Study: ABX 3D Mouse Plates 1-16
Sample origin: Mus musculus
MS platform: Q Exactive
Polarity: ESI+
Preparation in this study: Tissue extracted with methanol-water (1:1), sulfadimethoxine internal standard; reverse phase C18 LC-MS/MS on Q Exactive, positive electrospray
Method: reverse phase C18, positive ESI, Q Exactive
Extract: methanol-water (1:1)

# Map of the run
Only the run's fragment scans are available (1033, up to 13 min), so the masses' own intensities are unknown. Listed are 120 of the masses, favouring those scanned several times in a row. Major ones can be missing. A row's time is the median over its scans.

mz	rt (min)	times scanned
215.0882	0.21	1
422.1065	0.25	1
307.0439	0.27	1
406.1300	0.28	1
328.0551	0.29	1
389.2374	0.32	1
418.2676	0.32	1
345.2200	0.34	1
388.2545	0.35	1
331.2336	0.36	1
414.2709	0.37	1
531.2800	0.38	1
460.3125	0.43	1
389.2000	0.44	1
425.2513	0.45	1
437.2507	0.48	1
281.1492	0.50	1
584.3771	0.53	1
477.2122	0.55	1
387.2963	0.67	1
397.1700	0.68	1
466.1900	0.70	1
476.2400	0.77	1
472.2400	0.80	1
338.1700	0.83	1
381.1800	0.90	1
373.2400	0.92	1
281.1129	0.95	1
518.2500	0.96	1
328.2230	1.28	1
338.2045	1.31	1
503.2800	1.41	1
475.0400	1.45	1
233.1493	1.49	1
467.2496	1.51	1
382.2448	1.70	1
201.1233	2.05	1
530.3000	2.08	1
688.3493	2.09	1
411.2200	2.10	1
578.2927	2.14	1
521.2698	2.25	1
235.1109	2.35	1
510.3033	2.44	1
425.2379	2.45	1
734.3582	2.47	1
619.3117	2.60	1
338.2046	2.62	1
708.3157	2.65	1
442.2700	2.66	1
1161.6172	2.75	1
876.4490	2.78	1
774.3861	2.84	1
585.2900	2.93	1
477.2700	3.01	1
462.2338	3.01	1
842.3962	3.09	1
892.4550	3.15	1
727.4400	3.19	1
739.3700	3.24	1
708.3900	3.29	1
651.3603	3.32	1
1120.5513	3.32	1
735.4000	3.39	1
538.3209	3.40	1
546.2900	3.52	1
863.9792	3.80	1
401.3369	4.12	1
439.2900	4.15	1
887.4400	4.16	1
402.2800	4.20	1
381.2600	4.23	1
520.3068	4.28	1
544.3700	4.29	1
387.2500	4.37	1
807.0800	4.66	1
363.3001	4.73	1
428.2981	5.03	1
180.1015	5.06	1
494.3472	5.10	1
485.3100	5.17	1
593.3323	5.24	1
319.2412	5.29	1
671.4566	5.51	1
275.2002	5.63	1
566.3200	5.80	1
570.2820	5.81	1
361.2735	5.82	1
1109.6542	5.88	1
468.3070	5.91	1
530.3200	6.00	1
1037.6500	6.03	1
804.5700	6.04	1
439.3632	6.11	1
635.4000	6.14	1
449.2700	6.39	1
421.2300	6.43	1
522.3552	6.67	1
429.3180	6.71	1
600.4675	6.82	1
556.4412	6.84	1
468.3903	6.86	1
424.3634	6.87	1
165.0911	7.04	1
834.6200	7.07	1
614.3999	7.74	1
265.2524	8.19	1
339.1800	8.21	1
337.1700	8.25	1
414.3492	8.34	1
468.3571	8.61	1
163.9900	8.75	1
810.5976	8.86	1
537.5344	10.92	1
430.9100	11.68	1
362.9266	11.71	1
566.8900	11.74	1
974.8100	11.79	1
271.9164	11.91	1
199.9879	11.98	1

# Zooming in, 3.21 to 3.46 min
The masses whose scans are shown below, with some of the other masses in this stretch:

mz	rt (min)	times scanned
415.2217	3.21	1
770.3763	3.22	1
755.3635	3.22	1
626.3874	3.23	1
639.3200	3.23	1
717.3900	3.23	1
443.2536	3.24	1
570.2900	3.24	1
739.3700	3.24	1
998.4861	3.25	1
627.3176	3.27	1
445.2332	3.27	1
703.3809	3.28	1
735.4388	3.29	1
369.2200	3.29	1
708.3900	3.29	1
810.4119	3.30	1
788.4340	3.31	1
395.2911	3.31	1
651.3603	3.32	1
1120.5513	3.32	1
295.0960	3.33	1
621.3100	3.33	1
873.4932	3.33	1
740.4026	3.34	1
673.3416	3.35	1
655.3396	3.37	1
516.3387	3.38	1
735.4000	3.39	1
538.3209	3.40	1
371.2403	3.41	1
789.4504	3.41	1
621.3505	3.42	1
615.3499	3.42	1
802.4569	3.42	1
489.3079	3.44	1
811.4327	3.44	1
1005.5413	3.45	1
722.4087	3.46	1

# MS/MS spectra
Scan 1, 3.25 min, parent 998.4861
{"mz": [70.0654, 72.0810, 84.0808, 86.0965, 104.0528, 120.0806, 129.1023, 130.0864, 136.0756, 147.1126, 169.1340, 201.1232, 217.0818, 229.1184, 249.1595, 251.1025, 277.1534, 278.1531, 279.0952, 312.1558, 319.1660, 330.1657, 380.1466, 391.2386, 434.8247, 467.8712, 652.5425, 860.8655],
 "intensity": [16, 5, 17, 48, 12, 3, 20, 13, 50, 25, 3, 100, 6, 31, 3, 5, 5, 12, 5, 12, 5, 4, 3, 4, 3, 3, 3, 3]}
Ion C44H72N9O15S+, likely [M+H]+ of C44H71N9O15S; structure open.
Ranked candidates for C44H71N9O15S [M+H]+: CSCCC(NC(=O)C(CC(C)C)NC(=O)C(Cc1ccc(O)cc1)NC(=O)C(CC(=O)O)NC(=O)C(NC(=O)C(CC(C)C)NC(=O)C(N)CC(=O)O)C(C)O)C(=O)NC(CCCCN)C(=O)O (in silico) (0.10) | none of these (0.90)
Peaks: 201.1232 C9H17N2O3+ | 147.1126 C6H15N2O2+ | 136.0756 C8H10NO+ | 130.0864 C6H12NO2+ | 104.0528 C4H10NS+ | 86.0965 C5H12N+ | 84.0808 C5H10N+ | 72.0810 C4H10N+ | 70.0654 C4H8N+

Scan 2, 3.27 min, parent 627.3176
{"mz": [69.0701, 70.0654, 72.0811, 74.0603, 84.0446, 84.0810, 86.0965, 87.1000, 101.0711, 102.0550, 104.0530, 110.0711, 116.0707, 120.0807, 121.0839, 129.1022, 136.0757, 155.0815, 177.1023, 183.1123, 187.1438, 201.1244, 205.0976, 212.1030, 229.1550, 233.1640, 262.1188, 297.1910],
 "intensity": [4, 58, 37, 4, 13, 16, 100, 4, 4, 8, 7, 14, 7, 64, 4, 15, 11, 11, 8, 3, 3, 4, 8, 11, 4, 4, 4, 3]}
By mass alone: 155.0815 C7H11N2O2+, 136.0757 C8H10NO+, 120.0807 C8H10N+, 116.0707 C5H10NO2+, 110.0711 C5H8N3+, 102.0550 C4H8NO2+, 86.0965 C5H12N+, 84.0810 C5H10N+, 84.0446 C4H6NO+, 72.0811 C4H10N+, 70.0654 C4H8N+. Possible markers: 120.0807 (phenylalanine immonium), 86.0965 (leucine or isoleucine immonium), 84.0810 (lysine or pipecolate immonium). No formula scored well. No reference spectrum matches.

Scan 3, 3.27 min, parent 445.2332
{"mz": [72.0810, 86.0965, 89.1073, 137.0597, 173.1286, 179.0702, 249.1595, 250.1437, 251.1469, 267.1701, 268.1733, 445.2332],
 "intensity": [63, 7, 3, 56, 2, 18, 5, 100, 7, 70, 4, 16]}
Tentatively JBIR-94, COc1cc(CCC(=O)NCCCCNC(=O)CCc2ccc(O)c(OC)c2)ccc1O (C24H32N2O6, [M+H]+).
Ranked candidates for C24H32N2O6 [M+H]+: JBIR-94, COc1cc(CCC(=O)NCCCCNC(=O)CCc2ccc(O)c(OC)c2)ccc1O (0.70) | none of these (0.30)
Peaks: 445.2332 C24H33N2O6+ (precursor) | 267.1701 C14H23N2O3+ | 250.1437 C14H20NO3+ | 249.1595 C14H21N2O2+ | 179.0702 C10H11O3+ | 137.0597 C8H9O2+ | 86.0965 C5H12N+ | 72.0810 C4H10N+

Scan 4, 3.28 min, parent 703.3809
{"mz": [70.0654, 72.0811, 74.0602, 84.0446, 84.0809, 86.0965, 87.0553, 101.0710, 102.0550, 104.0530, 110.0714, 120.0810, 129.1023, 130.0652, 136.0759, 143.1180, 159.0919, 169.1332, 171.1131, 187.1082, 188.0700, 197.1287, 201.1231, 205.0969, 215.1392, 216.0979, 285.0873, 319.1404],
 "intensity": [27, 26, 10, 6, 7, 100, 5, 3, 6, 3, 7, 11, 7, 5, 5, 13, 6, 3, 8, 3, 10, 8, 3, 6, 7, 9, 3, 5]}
By mass alone: 171.1131 C8H15N2O2+, 159.0919 C10H11N2+, 143.1180 C7H15N2O+, 136.0759 C8H10NO+, 120.0810 C8H10N+, 110.0714 C5H8N3+, 102.0550 C4H8NO2+, 87.0553 C3H7N2O+, 86.0965 C5H12N+, 84.0809 C5H10N+, 84.0446 C4H6NO+, 74.0602 C3H8NO+, 72.0811 C4H10N+, 70.0654 C4H8N+. Possible markers: 86.0965 (leucine or isoleucine immonium), 70.0654 (proline immonium). No formula scored well. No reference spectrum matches.

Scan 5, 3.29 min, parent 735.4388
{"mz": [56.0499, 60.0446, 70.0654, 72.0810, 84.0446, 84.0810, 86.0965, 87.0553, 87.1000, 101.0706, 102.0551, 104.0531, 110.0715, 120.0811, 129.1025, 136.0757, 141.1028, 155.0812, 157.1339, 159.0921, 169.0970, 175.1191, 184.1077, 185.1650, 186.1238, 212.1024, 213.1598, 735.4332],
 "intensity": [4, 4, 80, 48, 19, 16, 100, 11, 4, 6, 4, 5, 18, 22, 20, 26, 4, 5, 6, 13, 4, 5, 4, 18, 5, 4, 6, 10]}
Best ion formula, uncertain: C35H59N8O9+. This ion alone may not settle the call.
Peaks: 735.4332 C35H59N8O9+ (precursor) | 213.1598 C11H21N2O2+ | 212.1024 C9H14N3O3+ | 186.1238 C8H16N3O2+ | 185.1650 C10H21N2O+ | 175.1191 C6H15N4O2+ | 169.0970 C8H13N2O2+ | 159.0921 C10H11N2+ | 157.1339 C8H17N2O+ | 155.0812 C7H11N2O2+ | 141.1028 C7H13N2O+ | 136.0757 C8H10NO+ | 120.0811 C8H10N+ | 110.0715 C5H8N3+ | 101.0706 C4H9N2O+ | 87.0553 C3H7N2O+ | 86.0965 C5H12N+ | 84.0810 C5H10N+ | 84.0446 C4H6NO+ | 72.0810 C4H10N+ | 70.0654 C4H8N+ | 56.0499 C3H6N+

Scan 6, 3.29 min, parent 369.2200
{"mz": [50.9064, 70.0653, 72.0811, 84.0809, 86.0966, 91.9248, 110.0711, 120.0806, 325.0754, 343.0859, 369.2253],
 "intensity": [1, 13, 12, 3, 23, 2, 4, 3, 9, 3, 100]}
By mass alone: 120.0806 C8H10N+, 110.0711 C5H8N3+, 86.0966 C5H12N+, 84.0809 C5H10N+, 72.0811 C4H10N+, 70.0653 C4H8N+. Possible markers: 110.0711 (histidine immonium), 86.0966 (leucine or isoleucine immonium), 70.0653 (proline immonium). Tentative formulas, best first: C19H33N2O3S+, score 0.33. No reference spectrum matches.

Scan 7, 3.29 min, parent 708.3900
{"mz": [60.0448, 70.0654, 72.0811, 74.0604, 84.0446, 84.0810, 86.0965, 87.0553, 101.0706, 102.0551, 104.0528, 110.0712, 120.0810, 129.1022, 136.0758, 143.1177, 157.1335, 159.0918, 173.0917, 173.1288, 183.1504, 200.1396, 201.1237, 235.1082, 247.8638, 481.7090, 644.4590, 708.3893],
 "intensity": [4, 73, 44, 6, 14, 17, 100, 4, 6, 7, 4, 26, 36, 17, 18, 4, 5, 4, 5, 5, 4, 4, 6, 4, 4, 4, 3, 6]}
Best ion formula, uncertain: C31H55N7NaO10+. This ion alone may not settle the call.
Peaks: 708.3893 C31H55N7NaO10+ (precursor) | 201.1237 C9H17N2O3+ | 173.1288 C8H17N2O2+ | 173.0917 C7H13N2O3+ | 159.0918 C10H11N2+ | 157.1335 C8H17N2O+ | 136.0758 C8H10NO+ | 120.0810 C8H10N+ | 110.0712 C5H8N3+ | 102.0551 C4H8NO2+ | 101.0706 C4H9N2O+ | 87.0553 C3H7N2O+ | 86.0965 C5H12N+ | 84.0810 C5H10N+ | 84.0446 C4H6NO+ | 74.0604 C3H8NO+ | 72.0811 C4H10N+ | 70.0654 C4H8N+ | 60.0448 C2H6NO+

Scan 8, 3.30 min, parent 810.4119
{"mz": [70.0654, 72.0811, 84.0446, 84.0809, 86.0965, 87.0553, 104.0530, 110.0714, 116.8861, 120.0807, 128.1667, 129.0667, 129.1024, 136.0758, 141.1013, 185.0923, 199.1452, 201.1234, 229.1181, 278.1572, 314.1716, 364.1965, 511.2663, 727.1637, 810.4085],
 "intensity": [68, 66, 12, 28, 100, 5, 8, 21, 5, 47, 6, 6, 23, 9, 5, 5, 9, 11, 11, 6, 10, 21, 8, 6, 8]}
Ion C37H57N9NaO10+, likely [M+Na]+ of C37H57N9O10; structure open. This ion alone may not settle the call.
Peaks: 810.4085 C37H57N9NaO10+ (precursor) | 278.1572 C8H20N7O4+ | 201.1234 C9H17N2O3+ | 185.0923 C8H13N2O3+ | 136.0758 C8H10NO+ | 120.0807 C8H10N+ | 110.0714 C5H8N3+ | 87.0553 C3H7N2O+ | 86.0965 C5H12N+ | 84.0809 C5H10N+ | 84.0446 C4H6NO+ | 72.0811 C4H10N+ | 70.0654 C4H8N+

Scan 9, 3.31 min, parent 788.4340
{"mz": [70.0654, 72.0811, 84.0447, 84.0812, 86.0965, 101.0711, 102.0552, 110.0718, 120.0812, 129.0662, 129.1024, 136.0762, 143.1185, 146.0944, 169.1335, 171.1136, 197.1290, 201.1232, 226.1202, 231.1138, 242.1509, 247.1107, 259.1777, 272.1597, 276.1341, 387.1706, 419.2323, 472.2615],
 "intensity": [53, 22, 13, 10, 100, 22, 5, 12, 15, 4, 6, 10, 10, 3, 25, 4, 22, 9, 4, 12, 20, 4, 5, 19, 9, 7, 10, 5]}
Ion C37H58N9O10+, likely [M+H]+ of C37H57N9O10; structure open. This scan alone may not settle the call.
Peaks: 276.1341 C14H18N3O3+ | 272.1597 C12H22N3O4+ | 242.1509 C11H20N3O3+ | 231.1138 C13H15N2O2+ | 201.1232 C9H17N2O3+ | 197.1290 C10H17N2O2+ | 169.1335 C9H17N2O+ | 143.1185 C7H15N2O+ | 136.0762 C8H10NO+ | 129.0662 C5H9N2O2+ | 120.0812 C8H10N+ | 110.0718 C5H8N3+ | 102.0552 C4H8NO2+ | 101.0711 C4H9N2O+ | 86.0965 C5H12N+ | 84.0812 C5H10N+ | 84.0447 C4H6NO+ | 72.0811 C4H10N+ | 70.0654 C4H8N+

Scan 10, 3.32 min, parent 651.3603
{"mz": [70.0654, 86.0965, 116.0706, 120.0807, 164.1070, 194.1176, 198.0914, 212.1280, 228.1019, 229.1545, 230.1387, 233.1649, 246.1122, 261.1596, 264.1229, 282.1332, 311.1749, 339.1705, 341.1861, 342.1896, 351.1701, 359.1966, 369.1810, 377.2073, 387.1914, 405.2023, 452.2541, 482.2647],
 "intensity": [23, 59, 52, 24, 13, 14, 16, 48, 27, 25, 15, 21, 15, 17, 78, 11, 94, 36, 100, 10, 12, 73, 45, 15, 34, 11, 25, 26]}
Best ion formula, uncertain: C32H51N4O10+.
Peaks: 452.2541 C28H36O5+• | 405.2023 C21H29N2O6+ | 387.1914 C21H27N2O5+ | 377.2073 C20H29N2O5+ | 369.1810 C21H25N2O4+ | 359.1966 C20H27N2O4+ | 351.1701 C21H23N2O3+ | 341.1861 C20H25N2O3+ | 339.1705 C20H23N2O3+ | 311.1749 C19H23N2O2+ | 282.1332 C14H20NO5+ | 264.1229 C14H18NO4+ | 261.1596 C15H21N2O2+ | 246.1122 C14H16NO3+ | 233.1649 C14H21N2O+ | 230.1387 C11H20NO4+ | 229.1545 C11H21N2O3+ | 228.1019 C14H14NO2+ | 212.1280 C11H18NO3+ | 198.0914 C13H12NO+ | 194.1176 C11H16NO2+ | 164.1070 C10H14NO+ | 120.0807 C8H10N+ | 116.0706 C5H10NO2+ | 86.0965 C5H12N+ | 70.0654 C4H8N+

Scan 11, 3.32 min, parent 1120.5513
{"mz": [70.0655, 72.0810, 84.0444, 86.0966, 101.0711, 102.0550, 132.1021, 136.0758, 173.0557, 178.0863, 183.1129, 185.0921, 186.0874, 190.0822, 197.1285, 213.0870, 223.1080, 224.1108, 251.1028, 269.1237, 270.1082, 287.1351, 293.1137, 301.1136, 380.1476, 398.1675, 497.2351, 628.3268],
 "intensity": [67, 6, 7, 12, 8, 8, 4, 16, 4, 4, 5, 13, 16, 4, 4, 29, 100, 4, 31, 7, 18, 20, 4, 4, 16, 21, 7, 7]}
By mass alone: 136.0758 C8H10NO+, 102.0550 C4H8NO2+, 101.0711 C4H9N2O+, 86.0966 C5H12N+, 84.0444 C4H6NO+, 72.0810 C4H10N+, 70.0655 C4H8N+. Possible markers: 136.0758 (tyrosine immonium), 70.0655 (proline immonium). No formula scored well. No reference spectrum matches.

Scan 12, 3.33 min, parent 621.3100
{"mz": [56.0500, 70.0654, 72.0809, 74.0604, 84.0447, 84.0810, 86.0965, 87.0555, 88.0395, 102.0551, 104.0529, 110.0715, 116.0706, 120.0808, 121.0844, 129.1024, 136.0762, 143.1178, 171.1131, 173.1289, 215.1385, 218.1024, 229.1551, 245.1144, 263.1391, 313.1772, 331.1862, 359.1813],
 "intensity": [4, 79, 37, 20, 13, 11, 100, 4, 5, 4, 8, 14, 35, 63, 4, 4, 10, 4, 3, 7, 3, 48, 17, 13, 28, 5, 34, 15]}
Best ion formula, uncertain: C30H45N4O10+. This ion alone may not settle the call.
Peaks: 359.1813 C16H27N2O7+ | 331.1862 C15H27N2O6+ | 313.1772 C15H25N2O5+ | 263.1391 C14H19N2O3+ | 245.1144 C10H17N2O5+ | 229.1551 C11H21N2O3+ | 218.1024 C9H16NO5+ | 173.1289 C8H17N2O2+ | 143.1178 C7H15N2O+ | 136.0762 C8H10NO+ | 120.0808 C8H10N+ | 116.0706 C5H10NO2+ | 110.0715 C5H8N3+ | 88.0395 C3H6NO2+ | 86.0965 C5H12N+ | 84.0810 C5H10N+ | 84.0447 C4H6NO+ | 74.0604 C3H8NO+ | 72.0809 C4H10N+ | 70.0654 C4H8N+

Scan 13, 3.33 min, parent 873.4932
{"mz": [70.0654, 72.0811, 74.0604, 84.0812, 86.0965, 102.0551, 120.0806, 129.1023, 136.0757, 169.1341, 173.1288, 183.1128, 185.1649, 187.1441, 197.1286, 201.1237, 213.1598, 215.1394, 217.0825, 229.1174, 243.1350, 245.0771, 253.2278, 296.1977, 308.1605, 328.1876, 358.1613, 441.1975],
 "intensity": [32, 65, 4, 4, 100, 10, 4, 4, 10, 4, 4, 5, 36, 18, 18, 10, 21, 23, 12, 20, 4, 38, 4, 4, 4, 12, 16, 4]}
Best ion formula, uncertain: C39H69N8O14+.
Peaks: 296.1977 C15H26N3O3+ | 229.1174 C10H17N2O4+ | 215.1394 C10H19N2O3+ | 213.1598 C11H21N2O2+ | 201.1237 C9H17N2O3+ | 197.1286 C10H17N2O2+ | 187.1441 C9H19N2O2+ | 185.1649 C10H21N2O+ | 183.1128 C9H15N2O2+ | 169.1341 C9H17N2O+ | 136.0757 C8H10NO+ | 102.0551 C4H8NO2+ | 86.0965 C5H12N+ | 84.0812 C5H10N+ | 72.0811 C4H10N+ | 70.0654 C4H8N+

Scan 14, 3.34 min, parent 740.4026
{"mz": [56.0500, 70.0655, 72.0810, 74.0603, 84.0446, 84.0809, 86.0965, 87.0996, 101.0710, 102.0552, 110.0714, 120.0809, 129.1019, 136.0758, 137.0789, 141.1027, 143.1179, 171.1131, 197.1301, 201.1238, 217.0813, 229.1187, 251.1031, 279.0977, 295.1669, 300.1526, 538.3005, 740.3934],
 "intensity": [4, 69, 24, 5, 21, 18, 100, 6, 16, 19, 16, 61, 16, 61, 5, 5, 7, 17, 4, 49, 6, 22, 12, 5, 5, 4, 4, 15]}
By mass alone: 171.1131 C8H15N2O2+, 143.1179 C7H15N2O+, 136.0758 C8H10NO+, 120.0809 C8H10N+, 110.0714 C5H8N3+, 102.0552 C4H8NO2+, 101.0710 C4H9N2O+, 86.0965 C5H12N+, 84.0809 C5H10N+, 84.0446 C4H6NO+, 74.0603 C3H8NO+, 72.0810 C4H10N+, 70.0655 C4H8N+. Possible markers: 136.0758 (tyrosine immonium), 120.0809 (phenylalanine immonium), 110.0714 (histidine immonium). No formula scored well. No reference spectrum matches.

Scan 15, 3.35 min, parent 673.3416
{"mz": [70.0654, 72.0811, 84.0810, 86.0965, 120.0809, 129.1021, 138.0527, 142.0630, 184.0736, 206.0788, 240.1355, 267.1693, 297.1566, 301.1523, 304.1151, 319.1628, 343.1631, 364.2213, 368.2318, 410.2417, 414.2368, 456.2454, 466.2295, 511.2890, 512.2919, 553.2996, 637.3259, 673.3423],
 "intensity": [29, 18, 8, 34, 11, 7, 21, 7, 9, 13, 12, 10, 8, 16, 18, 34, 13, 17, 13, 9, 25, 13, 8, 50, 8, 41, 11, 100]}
Ion C32H50N4NaO10+, likely [M+Na]+ of C32H50N4O10; structure open. Class: Carboxylic acids and derivatives.
Ranked candidates for C32H50N4O10 [M+Na]+: CC(C)CC(NC(=O)C(Cc1ccccc1)NCC(=O)C(O)C(O)C(O)CO)C(=O)NC(CC(C)C)C(=O)N1CCCC1C(=O)O (in silico) (0.06) | CCC(C)C(NC(=O)C(Cc1ccccc1)NCC(=O)C(O)C(O)C(O)CO)C(=O)NC(CC(C)C)C(=O)N1CCCC1C(=O)O (in silico) (0.03) | CCC(C)C(NC(=O)C(CC(C)C)NC(=O)C(Cc1ccccc1)NCC(=O)C(O)C(O)C(O)CO)C(=O)N1CCCC1C(=O)O (in silico) (0.03) | none of these (0.88)
Peaks: 673.3423 C32H50N4NaO10+ (precursor) | 511.2890 C26H40N4NaO5+ | 466.2295 C24H33N3NaO5+ | 456.2454 C23H35N3NaO5+ | 414.2368 C21H33N3NaO4+ | 410.2417 C22H33N3NaO3+ | 364.2213 C17H31N3NaO4+ | 343.1631 C17H24N2NaO4+ | 301.1523 C15H22N2NaO3+ | 267.1693 C14H23N2O3+ | 206.0788 C9H13NNaO3+ | 142.0630 C8H9NNa+ | 138.0527 C5H9NNaO2+ | 120.0809 C8H10N+ | 86.0965 C5H12N+ | 84.0810 C5H10N+ | 72.0811 C4H10N+ | 70.0654 C4H8N+

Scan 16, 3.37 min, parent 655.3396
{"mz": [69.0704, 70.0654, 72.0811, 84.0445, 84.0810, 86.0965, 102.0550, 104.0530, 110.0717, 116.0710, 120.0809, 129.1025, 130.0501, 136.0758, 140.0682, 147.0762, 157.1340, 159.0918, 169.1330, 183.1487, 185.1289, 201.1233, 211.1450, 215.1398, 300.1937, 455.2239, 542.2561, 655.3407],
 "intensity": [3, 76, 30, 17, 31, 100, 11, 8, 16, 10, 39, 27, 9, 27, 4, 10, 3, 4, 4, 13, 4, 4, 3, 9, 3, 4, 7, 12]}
Best ion formula, uncertain: C31H48N6NaO8+. This ion alone may not settle the call.
Peaks: 655.3407 C31H48N6NaO8+ (precursor) | 542.2561 C25H37N5NaO7+ | 183.1487 C10H19N2O+ | 147.0762 C5H11N2O3+ | 140.0682 C5H11NNaO2+ | 136.0758 C8H10NO+ | 130.0501 C5H8NO3+ | 120.0809 C8H10N+ | 116.0710 C5H10NO2+ | 110.0717 C5H8N3+ | 102.0550 C4H8NO2+ | 86.0965 C5H12N+ | 84.0810 C5H10N+ | 84.0445 C4H6NO+ | 72.0811 C4H10N+ | 70.0654 C4H8N+

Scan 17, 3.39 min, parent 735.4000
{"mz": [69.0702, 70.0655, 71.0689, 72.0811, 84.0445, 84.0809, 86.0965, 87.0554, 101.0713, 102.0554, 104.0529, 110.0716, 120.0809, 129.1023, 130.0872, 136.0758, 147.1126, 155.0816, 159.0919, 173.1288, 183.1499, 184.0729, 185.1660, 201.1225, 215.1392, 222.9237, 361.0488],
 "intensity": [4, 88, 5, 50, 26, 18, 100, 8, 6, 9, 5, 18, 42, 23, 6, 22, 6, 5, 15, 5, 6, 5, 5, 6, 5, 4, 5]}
By mass alone: 159.0919 C10H11N2+, 147.1126 C6H15N2O2+, 136.0758 C8H10NO+, 120.0809 C8H10N+, 102.0554 C4H8NO2+, 101.0713 C4H9N2O+, 87.0554 C3H7N2O+, 86.0965 C5H12N+, 84.0809 C5H10N+, 84.0445 C4H6NO+, 72.0811 C4H10N+, 70.0655 C4H8N+. Possible markers: 159.0919 (tryptophan immonium), 136.0758 (tyrosine immonium), 120.0809 (phenylalanine immonium). Tentative formulas, best first: C45H55N2O7+, score 0.13. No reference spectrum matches.

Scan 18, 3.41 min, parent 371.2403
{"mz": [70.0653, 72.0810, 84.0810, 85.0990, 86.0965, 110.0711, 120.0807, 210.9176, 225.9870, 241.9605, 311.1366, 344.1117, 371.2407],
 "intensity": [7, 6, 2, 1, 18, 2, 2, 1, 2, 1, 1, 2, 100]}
By mass alone: 120.0807 C8H10N+, 110.0711 C5H8N3+, 86.0965 C5H12N+, 84.0810 C5H10N+, 72.0810 C4H10N+, 70.0653 C4H8N+. Possible markers: 86.0965 (leucine or isoleucine immonium), 70.0653 (proline immonium). Tentative formulas, best first: C16H31N6O4+, score 0.33. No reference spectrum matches.

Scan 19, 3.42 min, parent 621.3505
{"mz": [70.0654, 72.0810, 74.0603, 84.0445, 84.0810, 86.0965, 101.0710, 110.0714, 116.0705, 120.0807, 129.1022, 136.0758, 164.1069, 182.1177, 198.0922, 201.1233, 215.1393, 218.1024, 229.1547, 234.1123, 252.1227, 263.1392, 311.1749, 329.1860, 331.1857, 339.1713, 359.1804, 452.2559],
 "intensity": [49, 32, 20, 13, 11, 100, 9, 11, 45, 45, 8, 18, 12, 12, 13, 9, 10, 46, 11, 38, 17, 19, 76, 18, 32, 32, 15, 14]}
By mass alone: 136.0758 C8H10NO+, 120.0807 C8H10N+, 116.0705 C5H10NO2+, 110.0714 C5H8N3+, 101.0710 C4H9N2O+, 86.0965 C5H12N+, 84.0810 C5H10N+, 84.0445 C4H6NO+, 74.0603 C3H8NO+, 72.0810 C4H10N+, 70.0654 C4H8N+. Possible markers: 136.0758 (tyrosine immonium), 120.0807 (phenylalanine immonium), 86.0965 (leucine or isoleucine immonium). No formula scored well. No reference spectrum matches.

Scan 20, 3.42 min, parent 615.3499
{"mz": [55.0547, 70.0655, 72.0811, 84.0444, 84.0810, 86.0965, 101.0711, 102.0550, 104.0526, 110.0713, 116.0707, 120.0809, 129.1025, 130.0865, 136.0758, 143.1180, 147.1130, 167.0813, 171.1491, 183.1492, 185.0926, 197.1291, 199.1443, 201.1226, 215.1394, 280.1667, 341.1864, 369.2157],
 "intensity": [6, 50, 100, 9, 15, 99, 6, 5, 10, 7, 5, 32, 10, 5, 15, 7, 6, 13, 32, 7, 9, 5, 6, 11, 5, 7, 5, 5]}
Best ion formula, uncertain: C31H47N6O7+.
Peaks: 341.1864 C20H25N2O3+ | 215.1394 C10H19N2O3+ | 201.1226 C9H17N2O3+ | 199.1443 C10H19N2O2+ | 197.1291 C10H17N2O2+ | 185.0926 C8H13N2O3+ | 183.1492 C10H19N2O+ | 171.1491 C9H19N2O+ | 167.0813 C8H11N2O2+ | 147.1130 C6H15N2O2+ | 143.1180 C7H15N2O+ | 136.0758 C8H10NO+ | 130.0865 C6H12NO2+ | 120.0809 C8H10N+ | 116.0707 C5H10NO2+ | 110.0713 C5H8N3+ | 102.0550 C4H8NO2+ | 101.0711 C4H9N2O+ | 86.0965 C5H12N+ | 84.0810 C5H10N+ | 84.0444 C4H6NO+ | 72.0811 C4H10N+ | 70.0655 C4H8N+ | 55.0547 C4H7+

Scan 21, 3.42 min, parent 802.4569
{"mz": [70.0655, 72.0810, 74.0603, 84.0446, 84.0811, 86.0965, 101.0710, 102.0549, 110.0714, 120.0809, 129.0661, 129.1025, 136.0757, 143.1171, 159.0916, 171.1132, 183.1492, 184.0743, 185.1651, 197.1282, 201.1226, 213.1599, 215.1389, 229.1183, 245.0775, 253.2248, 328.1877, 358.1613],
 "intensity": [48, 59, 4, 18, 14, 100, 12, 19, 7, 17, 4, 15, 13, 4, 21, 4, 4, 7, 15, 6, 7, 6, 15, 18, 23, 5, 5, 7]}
By mass alone: 159.0916 C10H11N2+, 136.0757 C8H10NO+, 120.0809 C8H10N+, 110.0714 C5H8N3+, 102.0549 C4H8NO2+, 101.0710 C4H9N2O+, 86.0965 C5H12N+, 84.0811 C5H10N+, 84.0446 C4H6NO+, 72.0810 C4H10N+, 70.0655 C4H8N+. Possible markers: 159.0916 (tryptophan immonium), 120.0809 (phenylalanine immonium), 84.0446 (glutamate or glutamine fragment). No formula scored well. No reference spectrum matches.

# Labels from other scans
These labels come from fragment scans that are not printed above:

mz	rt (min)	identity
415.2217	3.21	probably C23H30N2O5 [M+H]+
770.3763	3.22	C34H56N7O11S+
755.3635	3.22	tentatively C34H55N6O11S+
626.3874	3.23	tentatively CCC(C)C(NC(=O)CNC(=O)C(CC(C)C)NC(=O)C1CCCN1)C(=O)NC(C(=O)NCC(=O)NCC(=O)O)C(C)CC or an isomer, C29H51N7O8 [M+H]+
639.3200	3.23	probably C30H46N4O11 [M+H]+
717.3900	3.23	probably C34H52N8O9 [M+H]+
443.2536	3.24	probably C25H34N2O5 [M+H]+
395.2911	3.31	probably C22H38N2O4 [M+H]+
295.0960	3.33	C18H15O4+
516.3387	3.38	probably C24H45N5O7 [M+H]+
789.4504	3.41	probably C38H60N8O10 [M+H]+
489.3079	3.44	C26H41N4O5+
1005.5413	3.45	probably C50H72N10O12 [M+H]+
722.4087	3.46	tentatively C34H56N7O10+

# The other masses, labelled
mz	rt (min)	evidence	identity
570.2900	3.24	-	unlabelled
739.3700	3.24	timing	probably [M+Na]+ of the molecule that gives 717.3900 (C34H52N8O9)
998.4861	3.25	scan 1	probably C44H71N9O15S [M+H]+
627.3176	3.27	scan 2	unlabelled
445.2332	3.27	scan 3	tentatively JBIR-94, C24H32N2O6 [M+H]+
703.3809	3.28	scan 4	unlabelled
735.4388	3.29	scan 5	tentatively C35H59N8O9+
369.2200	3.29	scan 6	unlabelled
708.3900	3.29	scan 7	tentatively C31H55N7NaO10+
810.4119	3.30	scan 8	probably C37H57N9O10 [M+Na]+
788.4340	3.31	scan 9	probably C37H57N9O10 [M+H]+
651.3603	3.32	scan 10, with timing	probably [M+H]+ of the molecule that gives 673.3416 (C32H50N4O10)
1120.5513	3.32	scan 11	unlabelled
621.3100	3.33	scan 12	tentatively C30H45N4O10+
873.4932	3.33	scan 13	tentatively C39H69N8O14+
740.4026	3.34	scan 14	unlabelled
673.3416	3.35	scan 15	probably C32H50N4O10 [M+Na]+
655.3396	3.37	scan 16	tentatively C31H48N6NaO8+
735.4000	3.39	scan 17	unlabelled
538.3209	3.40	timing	probably [M+Na]+ of the molecule that gives 516.3387 (C24H45N5O7)
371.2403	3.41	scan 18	unlabelled
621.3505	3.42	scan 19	unlabelled
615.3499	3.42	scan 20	tentatively C31H47N6O7+
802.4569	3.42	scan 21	unlabelled
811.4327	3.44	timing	probably [M+Na]+ of the molecule that gives 789.4504 (C38H60N8O10)

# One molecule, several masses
- At 3.23 min, 2 masses probably come from one molecule, C34H52N8O9: 717.3900 [M+H]+ and 739.3700 [M+Na]+.
- At 3.35 min, 2 masses probably come from one molecule, C32H50N4O10: 673.3416 [M+Na]+ and 651.3603 [M+H]+.
- At 3.38 min, 2 masses probably come from one molecule, C24H45N5O7: 516.3387 [M+H]+ and 538.3209 [M+Na]+.
- At 3.41 min, 2 masses probably come from one molecule, C38H60N8O10: 789.4504 [M+H]+ and 811.4327 [M+Na]+.